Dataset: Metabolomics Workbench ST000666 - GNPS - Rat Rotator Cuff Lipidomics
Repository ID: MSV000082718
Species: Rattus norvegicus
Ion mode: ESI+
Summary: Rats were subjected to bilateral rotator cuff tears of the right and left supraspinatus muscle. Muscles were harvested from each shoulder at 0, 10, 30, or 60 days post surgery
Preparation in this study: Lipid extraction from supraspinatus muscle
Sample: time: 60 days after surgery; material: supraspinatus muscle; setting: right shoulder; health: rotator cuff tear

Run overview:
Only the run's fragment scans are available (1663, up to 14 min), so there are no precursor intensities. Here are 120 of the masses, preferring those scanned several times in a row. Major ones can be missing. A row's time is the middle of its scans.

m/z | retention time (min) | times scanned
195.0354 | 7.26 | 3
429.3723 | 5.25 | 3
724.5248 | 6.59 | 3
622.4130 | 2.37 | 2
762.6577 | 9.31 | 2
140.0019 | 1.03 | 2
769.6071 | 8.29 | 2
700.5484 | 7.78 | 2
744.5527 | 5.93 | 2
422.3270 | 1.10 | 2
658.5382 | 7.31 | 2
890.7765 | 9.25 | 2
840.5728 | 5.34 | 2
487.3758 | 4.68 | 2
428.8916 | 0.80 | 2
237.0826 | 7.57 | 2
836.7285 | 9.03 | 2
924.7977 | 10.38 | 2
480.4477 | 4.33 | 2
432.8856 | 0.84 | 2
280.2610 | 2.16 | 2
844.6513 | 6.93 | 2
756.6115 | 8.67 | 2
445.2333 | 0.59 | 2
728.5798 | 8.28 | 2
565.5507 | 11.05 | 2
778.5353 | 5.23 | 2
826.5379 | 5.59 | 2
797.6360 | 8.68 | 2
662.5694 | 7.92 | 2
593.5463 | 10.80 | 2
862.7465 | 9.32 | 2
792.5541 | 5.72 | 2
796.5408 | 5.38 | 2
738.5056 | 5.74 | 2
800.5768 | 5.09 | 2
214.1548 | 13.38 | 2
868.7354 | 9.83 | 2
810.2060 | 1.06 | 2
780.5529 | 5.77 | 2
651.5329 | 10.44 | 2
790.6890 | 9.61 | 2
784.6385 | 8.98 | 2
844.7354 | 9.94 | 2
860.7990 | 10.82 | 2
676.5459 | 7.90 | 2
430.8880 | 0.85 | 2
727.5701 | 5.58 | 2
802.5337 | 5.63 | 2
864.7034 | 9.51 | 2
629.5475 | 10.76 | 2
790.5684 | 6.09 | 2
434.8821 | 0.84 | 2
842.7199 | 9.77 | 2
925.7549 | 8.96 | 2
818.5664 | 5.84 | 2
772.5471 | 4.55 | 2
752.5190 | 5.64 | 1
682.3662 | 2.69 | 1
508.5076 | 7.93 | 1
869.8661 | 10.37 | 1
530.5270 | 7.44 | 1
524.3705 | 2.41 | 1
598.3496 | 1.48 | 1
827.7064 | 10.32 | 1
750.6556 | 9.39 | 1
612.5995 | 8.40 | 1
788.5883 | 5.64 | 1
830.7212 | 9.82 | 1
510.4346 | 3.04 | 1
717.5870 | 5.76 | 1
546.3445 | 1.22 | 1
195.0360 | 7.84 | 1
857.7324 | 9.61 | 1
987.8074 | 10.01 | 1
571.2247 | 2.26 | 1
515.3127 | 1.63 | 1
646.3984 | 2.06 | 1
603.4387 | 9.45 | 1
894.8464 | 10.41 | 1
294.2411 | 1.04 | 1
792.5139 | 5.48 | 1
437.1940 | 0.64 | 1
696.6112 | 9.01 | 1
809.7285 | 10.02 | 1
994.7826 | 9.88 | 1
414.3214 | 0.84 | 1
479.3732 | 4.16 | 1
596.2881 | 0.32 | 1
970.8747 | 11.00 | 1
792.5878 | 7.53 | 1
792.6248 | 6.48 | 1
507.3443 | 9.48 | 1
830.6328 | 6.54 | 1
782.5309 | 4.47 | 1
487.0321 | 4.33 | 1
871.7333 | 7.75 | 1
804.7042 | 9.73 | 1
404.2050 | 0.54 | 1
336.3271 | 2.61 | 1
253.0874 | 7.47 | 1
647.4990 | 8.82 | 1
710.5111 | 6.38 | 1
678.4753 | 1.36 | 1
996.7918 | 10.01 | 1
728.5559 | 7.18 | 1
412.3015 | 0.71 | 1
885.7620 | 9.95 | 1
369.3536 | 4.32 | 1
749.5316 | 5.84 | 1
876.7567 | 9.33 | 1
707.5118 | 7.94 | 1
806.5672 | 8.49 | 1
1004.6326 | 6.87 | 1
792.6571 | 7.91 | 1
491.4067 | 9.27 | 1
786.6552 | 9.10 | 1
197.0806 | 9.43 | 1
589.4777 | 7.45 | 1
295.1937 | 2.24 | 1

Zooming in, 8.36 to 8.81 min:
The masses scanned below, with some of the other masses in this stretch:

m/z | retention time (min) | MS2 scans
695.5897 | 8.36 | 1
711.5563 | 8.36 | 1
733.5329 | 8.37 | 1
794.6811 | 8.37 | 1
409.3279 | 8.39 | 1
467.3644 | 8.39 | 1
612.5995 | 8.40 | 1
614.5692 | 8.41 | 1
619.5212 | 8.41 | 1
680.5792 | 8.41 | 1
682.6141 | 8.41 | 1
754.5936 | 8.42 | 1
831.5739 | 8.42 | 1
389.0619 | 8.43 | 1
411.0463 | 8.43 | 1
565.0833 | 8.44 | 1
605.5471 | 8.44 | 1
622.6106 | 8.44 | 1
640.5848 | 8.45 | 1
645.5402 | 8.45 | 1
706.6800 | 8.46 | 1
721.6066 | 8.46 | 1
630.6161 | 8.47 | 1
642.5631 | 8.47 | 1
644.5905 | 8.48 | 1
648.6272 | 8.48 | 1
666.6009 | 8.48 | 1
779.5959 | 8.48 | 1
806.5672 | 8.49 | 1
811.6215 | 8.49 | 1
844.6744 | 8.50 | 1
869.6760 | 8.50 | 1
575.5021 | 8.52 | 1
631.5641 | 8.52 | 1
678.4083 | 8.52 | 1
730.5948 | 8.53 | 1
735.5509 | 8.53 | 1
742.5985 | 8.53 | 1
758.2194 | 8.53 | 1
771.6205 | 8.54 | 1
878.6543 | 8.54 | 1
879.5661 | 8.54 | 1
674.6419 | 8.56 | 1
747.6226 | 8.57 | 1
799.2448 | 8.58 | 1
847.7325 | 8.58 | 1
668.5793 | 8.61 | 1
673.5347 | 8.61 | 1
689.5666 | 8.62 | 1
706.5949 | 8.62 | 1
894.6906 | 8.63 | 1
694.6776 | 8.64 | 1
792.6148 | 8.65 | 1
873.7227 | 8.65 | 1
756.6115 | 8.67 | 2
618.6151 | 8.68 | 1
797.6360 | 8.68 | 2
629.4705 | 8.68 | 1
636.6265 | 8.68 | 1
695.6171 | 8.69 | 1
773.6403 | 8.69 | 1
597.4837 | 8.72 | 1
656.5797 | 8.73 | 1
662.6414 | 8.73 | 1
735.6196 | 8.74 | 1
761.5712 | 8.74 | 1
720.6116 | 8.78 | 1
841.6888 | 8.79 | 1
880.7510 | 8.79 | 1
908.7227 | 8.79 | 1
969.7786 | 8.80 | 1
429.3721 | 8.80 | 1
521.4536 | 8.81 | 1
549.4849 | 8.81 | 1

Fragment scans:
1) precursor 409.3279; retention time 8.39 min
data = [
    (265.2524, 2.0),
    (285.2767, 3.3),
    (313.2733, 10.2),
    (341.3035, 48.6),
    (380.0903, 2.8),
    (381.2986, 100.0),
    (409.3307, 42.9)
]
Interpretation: Losses from the precursor: C2H4 to 381.2986. Ranked ion formulas (unconfirmed): C25H45O4+, score 0.40; C23H46NaO4+, score 0.09.

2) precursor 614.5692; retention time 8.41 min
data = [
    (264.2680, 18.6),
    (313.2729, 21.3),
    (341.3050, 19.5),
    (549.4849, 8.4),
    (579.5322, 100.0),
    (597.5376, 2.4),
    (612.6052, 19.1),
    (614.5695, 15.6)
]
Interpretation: Fragment formulas: 579.5322 C37H71O4+, 313.2729 C19H37O3+. The fragments point to diacylglycerol: DG 16:0_18:0, C37H72O5, [M+NH4]+. Branching and the place of the chain on the backbone are not determined.

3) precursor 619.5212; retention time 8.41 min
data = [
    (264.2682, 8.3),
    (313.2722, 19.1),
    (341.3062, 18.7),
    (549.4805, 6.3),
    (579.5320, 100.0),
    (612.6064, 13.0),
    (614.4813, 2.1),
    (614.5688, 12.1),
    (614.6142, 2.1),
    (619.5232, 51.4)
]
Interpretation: Tentative composition C37H72NaO5+.

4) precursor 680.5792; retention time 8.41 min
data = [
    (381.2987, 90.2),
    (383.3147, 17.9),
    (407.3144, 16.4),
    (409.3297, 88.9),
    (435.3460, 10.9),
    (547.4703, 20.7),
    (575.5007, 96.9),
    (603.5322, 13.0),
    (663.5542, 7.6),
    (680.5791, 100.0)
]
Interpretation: Fragments: 575.5007 C37H67O4+, 381.2987 C23H41O4+. [M+NH4]+ of TG 38:2, C41H74O6 (rule-based lipid annotation).

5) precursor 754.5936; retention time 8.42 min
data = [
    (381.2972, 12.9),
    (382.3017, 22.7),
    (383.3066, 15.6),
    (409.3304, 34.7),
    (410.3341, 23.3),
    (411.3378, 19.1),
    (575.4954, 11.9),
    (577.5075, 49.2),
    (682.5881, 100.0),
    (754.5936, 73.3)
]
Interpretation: Tentative composition C47H80NO6+. This scan alone may not settle the call.

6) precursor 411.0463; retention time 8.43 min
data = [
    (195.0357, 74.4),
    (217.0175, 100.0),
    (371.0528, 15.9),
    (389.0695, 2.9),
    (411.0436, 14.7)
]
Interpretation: Ranked ion formulas (unconfirmed): C16H15N2O9S+, score 0.28.

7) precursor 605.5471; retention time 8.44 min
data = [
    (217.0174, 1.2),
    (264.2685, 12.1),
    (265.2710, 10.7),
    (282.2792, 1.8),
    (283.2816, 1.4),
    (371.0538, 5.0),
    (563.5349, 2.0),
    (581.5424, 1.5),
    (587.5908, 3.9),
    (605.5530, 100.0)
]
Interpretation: Tentative composition C39H73O4+. This ion alone may not settle the call.

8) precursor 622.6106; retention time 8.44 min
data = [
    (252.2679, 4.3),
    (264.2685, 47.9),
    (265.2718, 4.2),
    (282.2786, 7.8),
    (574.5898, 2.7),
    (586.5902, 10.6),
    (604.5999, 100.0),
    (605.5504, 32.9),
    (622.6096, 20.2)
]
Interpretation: Assigned ions: 604.5999 C40H78NO2+, 586.5902 C40H76NO+, 282.2786 C18H36NO+, 264.2685 C18H34N+, 252.2679 C17H34N+. Lipid: Cer 18:1;O2/22:0 (C40H79NO3, [M+H]+).

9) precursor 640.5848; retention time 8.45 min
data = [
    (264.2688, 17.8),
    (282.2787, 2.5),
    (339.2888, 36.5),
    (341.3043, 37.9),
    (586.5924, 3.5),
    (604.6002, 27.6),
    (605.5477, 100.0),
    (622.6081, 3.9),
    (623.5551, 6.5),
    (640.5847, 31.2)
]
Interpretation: Assigned ions: 605.5477 C39H73O4+, 341.3043 C21H41O3+, 339.2888 C21H39O3+, 264.2688 C18H34N+. Lipid: DG 18:0_18:1 (C39H74O5, [M+NH4]+).

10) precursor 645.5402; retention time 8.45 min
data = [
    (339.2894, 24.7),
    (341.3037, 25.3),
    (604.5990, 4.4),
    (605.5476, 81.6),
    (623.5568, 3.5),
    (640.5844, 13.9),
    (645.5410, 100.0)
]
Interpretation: Comes out with scan 9, and together they fit one molecule, C39H74O5, as [M+NH4]+ there and [M+Na]+ here. That would make the ion C39H74NaO5+.

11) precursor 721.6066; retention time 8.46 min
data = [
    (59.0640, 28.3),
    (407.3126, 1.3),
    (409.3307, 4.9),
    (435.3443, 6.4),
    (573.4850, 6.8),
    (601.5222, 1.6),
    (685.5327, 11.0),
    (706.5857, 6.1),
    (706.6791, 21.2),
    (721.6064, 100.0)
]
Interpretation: Ion formula C43H81N2O6+; adduct and structure open. This ion alone may not settle the call.

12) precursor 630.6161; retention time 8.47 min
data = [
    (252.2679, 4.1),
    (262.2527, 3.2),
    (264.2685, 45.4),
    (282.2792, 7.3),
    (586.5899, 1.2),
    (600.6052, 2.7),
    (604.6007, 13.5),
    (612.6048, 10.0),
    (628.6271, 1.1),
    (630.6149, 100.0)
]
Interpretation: Assigned product ions: 612.6048 C42H78NO+, 604.6007 C40H78NO2+, 282.2792 C18H36NO+, 264.2685 C18H34N+. Ion formula C42H80NO2+; adduct and structure open.

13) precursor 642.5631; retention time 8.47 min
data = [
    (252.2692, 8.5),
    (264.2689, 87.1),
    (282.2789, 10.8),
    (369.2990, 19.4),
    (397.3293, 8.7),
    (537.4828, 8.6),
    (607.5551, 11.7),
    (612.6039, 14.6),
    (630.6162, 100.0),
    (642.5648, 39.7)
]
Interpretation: Fragments: 397.3293 C24H45O4+, 369.2990 C22H41O4+, 282.2789 C18H36NO+, 264.2689 C18H34N+. Tentative composition C38H76NO6+.

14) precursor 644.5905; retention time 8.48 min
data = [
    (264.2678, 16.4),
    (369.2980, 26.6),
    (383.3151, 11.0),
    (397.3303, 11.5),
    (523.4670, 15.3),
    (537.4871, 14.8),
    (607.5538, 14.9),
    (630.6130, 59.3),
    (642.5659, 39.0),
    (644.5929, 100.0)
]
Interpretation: Appears at about the same time as scan 8, and the two masses fit one molecule, C40H79NO3, as [M+H]+ there and [M+Na]+ here. The ion is then C40H79NNaO3+.

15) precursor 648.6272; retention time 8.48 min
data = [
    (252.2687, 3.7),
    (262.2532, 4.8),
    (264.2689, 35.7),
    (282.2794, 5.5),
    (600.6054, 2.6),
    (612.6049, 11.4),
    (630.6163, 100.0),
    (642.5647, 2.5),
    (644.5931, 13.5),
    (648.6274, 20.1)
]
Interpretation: Cer 18:1;O2/24:1, C42H81NO3, [M+H]+; ceramide by its class-specific fragments. Double-bond positions are not determined.

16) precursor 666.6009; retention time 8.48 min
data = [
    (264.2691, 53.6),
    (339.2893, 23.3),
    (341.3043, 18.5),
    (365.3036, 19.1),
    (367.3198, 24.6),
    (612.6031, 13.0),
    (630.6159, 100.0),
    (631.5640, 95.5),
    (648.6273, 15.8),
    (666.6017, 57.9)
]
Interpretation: Losses from the precursor: H2O + NH3 to 631.5640. Assigned ions: 631.5640 C41H75O4+, 367.3198 C23H43O3+, 339.2893 C21H39O3+, 264.2691 C18H34N+. Ion formula C41H80NO5+; adduct and structure open. Class: Glycerolipids.

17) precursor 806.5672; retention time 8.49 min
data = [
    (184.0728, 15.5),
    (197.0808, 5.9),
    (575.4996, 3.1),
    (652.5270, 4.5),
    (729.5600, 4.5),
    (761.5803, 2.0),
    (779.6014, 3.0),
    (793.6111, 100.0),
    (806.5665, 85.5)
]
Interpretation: Fragment formulas: 729.5600 C45H78O5P+, 197.0808 C10H13O4+, 184.0728 C5H15NO4P+. Tentative composition C46H81NO8P+.

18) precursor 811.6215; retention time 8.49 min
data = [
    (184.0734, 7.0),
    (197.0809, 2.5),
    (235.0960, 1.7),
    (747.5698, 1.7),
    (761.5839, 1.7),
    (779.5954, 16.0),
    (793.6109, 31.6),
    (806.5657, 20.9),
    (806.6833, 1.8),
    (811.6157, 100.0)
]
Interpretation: Losses from the precursor: H2O to 793.6109, CH4O to 779.5954.

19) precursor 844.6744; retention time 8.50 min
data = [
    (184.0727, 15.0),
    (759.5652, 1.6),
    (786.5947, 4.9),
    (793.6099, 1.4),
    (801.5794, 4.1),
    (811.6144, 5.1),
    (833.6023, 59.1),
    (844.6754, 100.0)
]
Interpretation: Tentative composition C48H95NO8P+.

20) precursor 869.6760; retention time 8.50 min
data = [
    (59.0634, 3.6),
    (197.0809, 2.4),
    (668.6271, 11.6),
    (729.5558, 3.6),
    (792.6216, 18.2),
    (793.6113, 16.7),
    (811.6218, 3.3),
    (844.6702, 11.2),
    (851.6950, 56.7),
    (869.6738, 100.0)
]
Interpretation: Tentative composition C49H94N2O8P+. This scan alone may not settle the call.

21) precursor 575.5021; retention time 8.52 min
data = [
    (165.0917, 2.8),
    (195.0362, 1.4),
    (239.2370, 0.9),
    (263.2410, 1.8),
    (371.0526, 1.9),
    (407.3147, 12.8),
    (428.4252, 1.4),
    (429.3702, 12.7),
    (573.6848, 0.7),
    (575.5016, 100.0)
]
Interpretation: Ranked ion formulas (unconfirmed): C37H67O4+, score 0.71. If right, neutral C37H66O4, [M+H]+. Assuming C37H67O4+: assigned ions: 429.3702 C29H49O2+, 407.3147 C25H43O4+, 239.2370 C16H31O+, 165.0917 C10H13O2+.

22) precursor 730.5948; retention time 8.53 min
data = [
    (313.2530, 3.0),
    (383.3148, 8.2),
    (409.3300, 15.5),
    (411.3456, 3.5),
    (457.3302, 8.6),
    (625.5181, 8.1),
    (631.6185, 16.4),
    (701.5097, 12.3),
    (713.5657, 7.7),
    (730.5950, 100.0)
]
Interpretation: Peaks explained: 625.5181 C41H69O4+, 457.3302 C29H45O4+, 409.3300 C25H45O4+, 383.3148 C23H43O4+. triacylglycerol; TG 42:5; C45H76O6; [M+NH4]+.

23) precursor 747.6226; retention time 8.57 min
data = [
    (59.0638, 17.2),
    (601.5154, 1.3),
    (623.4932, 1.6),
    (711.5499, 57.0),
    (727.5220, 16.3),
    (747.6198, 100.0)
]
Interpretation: Ion formula C45H83N2O6+; adduct and structure open. This ion alone may not settle the call.

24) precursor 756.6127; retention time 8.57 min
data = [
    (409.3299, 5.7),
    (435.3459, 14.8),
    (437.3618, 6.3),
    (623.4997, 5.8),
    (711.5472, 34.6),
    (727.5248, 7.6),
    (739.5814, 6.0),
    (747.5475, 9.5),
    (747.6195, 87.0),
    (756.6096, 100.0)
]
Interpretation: Tentative composition C47H82NO6+. This scan alone may not settle the call.

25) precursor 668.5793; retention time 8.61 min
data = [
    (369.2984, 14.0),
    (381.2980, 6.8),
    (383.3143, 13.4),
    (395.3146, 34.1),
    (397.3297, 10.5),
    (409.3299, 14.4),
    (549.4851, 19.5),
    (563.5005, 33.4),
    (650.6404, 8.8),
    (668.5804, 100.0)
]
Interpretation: Peaks explained: 563.5005 C36H67O4+, 549.4851 C35H65O4+, 395.3146 C24H43O4+. Lipid: TG 37:1 (C40H74O6, [M+NH4]+).

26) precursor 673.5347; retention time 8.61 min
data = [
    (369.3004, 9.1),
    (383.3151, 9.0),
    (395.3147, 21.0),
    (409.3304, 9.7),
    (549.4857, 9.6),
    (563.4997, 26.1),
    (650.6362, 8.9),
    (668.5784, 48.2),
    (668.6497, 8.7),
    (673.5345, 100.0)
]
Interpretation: Appears at about the same time as scan 25, and the two masses fit one molecule, C40H74O6, as [M+NH4]+ there and [M+Na]+ here. So this ion is probably C40H74NaO6+.

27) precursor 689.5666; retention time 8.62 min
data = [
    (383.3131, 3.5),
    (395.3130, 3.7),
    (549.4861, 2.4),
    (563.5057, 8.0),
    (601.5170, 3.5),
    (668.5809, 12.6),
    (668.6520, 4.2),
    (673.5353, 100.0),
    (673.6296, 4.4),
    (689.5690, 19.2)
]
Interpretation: Tentative composition C43H77O6+. This scan alone may not settle the call.

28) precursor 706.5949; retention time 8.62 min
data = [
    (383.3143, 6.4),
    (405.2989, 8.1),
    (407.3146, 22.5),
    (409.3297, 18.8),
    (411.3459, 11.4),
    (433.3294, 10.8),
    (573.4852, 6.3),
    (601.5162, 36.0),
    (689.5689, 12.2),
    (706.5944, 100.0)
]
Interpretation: Assigned product ions: 689.5689 C43H77O6+, 601.5162 C39H69O4+, 433.3294 C27H45O4+, 411.3459 C25H47O4+, 409.3297 C25H45O4+, 407.3146 C25H43O4+. Level 3: TG 40:3 | C43H76O6 | [M+NH4]+.

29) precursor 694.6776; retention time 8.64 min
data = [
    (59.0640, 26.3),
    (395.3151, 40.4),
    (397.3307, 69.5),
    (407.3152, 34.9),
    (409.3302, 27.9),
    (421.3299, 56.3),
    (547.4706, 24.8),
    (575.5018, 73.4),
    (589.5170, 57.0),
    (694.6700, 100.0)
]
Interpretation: Reads as inorganic or metal-containing ion. This scan alone may not settle the call.

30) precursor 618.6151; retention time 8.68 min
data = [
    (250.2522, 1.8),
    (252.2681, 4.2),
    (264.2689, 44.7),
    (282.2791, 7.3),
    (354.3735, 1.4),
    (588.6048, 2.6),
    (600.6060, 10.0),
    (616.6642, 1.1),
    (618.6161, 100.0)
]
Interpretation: Assigned ions: 600.6060 C41H78NO+, 282.2791 C18H36NO+, 264.2689 C18H34N+, 252.2681 C17H34N+. Ion formula C41H80NO2+; adduct and structure open. Class: Sphingolipids.

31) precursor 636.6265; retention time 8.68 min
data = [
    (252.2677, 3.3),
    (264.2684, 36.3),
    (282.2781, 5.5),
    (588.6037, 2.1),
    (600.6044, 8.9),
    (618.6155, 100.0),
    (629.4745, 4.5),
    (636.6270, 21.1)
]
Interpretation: Fragment formulas: 618.6155 C41H80NO2+, 264.2684 C18H34N+. ceramide; Cer 18:1;O2/23:0; C41H81NO3; [M+H]+.

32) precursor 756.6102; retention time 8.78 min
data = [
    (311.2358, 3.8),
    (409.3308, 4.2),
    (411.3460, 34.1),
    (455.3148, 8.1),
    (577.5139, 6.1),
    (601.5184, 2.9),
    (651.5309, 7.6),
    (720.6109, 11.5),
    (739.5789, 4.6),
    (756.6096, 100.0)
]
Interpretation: Peaks explained: 651.5309 C43H71O4+, 455.3148 C29H43O4+, 411.3460 C25H47O4+. Tentative composition C47H82NO6+.

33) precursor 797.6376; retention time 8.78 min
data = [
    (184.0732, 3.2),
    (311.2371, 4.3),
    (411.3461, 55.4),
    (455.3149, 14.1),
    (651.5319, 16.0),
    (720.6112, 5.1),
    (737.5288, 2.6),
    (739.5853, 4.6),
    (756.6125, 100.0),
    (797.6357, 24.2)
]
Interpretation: Tentative composition C49H85N2O6+. This ion alone may not settle the call.

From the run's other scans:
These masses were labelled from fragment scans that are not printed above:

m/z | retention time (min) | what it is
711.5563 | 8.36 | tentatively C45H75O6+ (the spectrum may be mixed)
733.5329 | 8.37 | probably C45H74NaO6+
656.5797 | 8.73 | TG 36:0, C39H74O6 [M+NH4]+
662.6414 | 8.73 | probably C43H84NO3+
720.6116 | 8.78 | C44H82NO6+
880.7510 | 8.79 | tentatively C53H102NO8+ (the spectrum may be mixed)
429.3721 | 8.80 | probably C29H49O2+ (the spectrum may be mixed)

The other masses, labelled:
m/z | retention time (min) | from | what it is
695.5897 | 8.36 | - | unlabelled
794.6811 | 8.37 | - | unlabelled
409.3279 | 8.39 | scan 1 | unlabelled
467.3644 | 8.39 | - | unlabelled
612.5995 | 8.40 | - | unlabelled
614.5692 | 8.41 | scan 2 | DG 16:0_18:0, C37H72O5 [M+NH4]+
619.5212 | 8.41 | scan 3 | tentatively C37H72NaO5+
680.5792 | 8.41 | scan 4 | TG 38:2, C41H74O6 [M+NH4]+
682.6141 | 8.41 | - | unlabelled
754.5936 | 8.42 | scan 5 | tentatively C47H80NO6+
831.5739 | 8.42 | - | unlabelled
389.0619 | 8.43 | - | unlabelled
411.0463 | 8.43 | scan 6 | unlabelled
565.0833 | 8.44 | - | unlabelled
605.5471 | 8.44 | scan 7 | tentatively C39H73O4+
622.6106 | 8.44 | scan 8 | Cer 18:1;O2/22:0, C40H79NO3 [M+H]+
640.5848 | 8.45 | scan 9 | DG 18:0_18:1, C39H74O5 [M+NH4]+
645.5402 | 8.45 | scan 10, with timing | probably [M+Na]+ of the molecule that gives 640.5848 (DG 18:0_18:1)
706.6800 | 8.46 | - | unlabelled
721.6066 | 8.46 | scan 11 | probably C43H81N2O6+
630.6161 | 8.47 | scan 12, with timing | probably [M+H-H2O]+ of the molecule that gives 648.6272 (Cer 18:1;O2/24:1)
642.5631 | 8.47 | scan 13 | tentatively C38H76NO6+
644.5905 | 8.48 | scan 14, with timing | probably [M+Na]+ of the molecule that gives 622.6106 (Cer 18:1;O2/22:0)
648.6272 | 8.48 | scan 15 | Cer 18:1;O2/24:1, C42H81NO3 [M+H]+
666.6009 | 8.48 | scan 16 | C41H80NO5+
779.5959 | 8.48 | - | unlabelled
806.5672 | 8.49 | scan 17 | tentatively C46H81NO8P+
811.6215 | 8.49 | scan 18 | unlabelled
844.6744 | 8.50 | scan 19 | tentatively C48H95NO8P+
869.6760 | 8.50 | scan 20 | tentatively C49H94N2O8P+
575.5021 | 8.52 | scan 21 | unlabelled
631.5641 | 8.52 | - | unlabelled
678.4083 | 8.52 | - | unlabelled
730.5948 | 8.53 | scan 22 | TG 42:5, C45H76O6 [M+NH4]+
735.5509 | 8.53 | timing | probably [M+Na]+ of the molecule that gives 730.5948 (TG 42:5)
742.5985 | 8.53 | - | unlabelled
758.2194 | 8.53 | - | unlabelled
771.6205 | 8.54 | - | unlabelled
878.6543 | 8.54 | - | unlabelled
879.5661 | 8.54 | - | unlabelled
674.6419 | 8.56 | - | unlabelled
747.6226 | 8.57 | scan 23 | probably C45H83N2O6+
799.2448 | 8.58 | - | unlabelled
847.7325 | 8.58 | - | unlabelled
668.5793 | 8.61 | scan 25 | TG 37:1, C40H74O6 [M+NH4]+
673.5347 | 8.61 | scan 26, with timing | probably [M+Na]+ of the molecule that gives 668.5793 (TG 37:1)
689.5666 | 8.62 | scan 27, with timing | probably [M+H]+ of the molecule that gives 706.5949 (TG 40:3)
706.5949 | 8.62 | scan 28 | TG 40:3, C43H76O6 [M+NH4]+
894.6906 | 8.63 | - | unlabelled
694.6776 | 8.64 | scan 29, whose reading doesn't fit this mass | unlabelled
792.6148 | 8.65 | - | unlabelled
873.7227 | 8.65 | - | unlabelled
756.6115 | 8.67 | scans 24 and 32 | tentatively C47H82NO6+
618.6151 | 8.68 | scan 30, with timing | probably [M+H-H2O]+ of the molecule that gives 636.6265 (Cer 18:1;O2/23:0)
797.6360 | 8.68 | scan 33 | tentatively C49H85N2O6+
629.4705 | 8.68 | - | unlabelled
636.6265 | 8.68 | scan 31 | Cer 18:1;O2/23:0, C41H81NO3 [M+H]+
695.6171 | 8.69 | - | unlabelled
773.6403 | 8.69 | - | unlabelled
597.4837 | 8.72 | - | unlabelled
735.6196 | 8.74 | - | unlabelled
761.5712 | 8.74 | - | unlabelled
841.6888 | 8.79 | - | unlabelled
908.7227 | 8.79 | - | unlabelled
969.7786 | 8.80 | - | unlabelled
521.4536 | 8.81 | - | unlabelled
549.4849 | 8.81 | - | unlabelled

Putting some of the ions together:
- At 8.44 min, 2 masses probably come from one molecule, Cer 18:1;O2/22:0 (C40H79NO3): 622.6106 [M+H]+ and 644.5905 [M+Na]+.
- At 8.45 min, 2 masses probably come from one molecule, DG 18:0_18:1 (C39H74O5): 640.5848 [M+NH4]+ and 645.5402 [M+Na]+.
- At 8.48 min, 2 masses probably come from one molecule, Cer 18:1;O2/24:1 (C42H81NO3): 648.6272 [M+H]+ and 630.6161 [M+H-H2O]+.
- At 8.53 min, 2 masses probably come from one molecule, TG 42:5 (C45H76O6): 730.5948 [M+NH4]+ and 735.5509 [M+Na]+.
- At 8.61 min, 2 masses probably come from one molecule, TG 37:1 (C40H74O6): 668.5793 [M+NH4]+ and 673.5347 [M+Na]+.
- At 8.62 min, 2 masses probably come from one molecule, TG 40:3 (C43H76O6): 706.5949 [M+NH4]+ and 689.5666 [M+H]+.
- At 8.68 min, 2 masses probably come from one molecule, Cer 18:1;O2/23:0 (C41H81NO3): 636.6265 [M+H]+ and 618.6151 [M+H-H2O]+.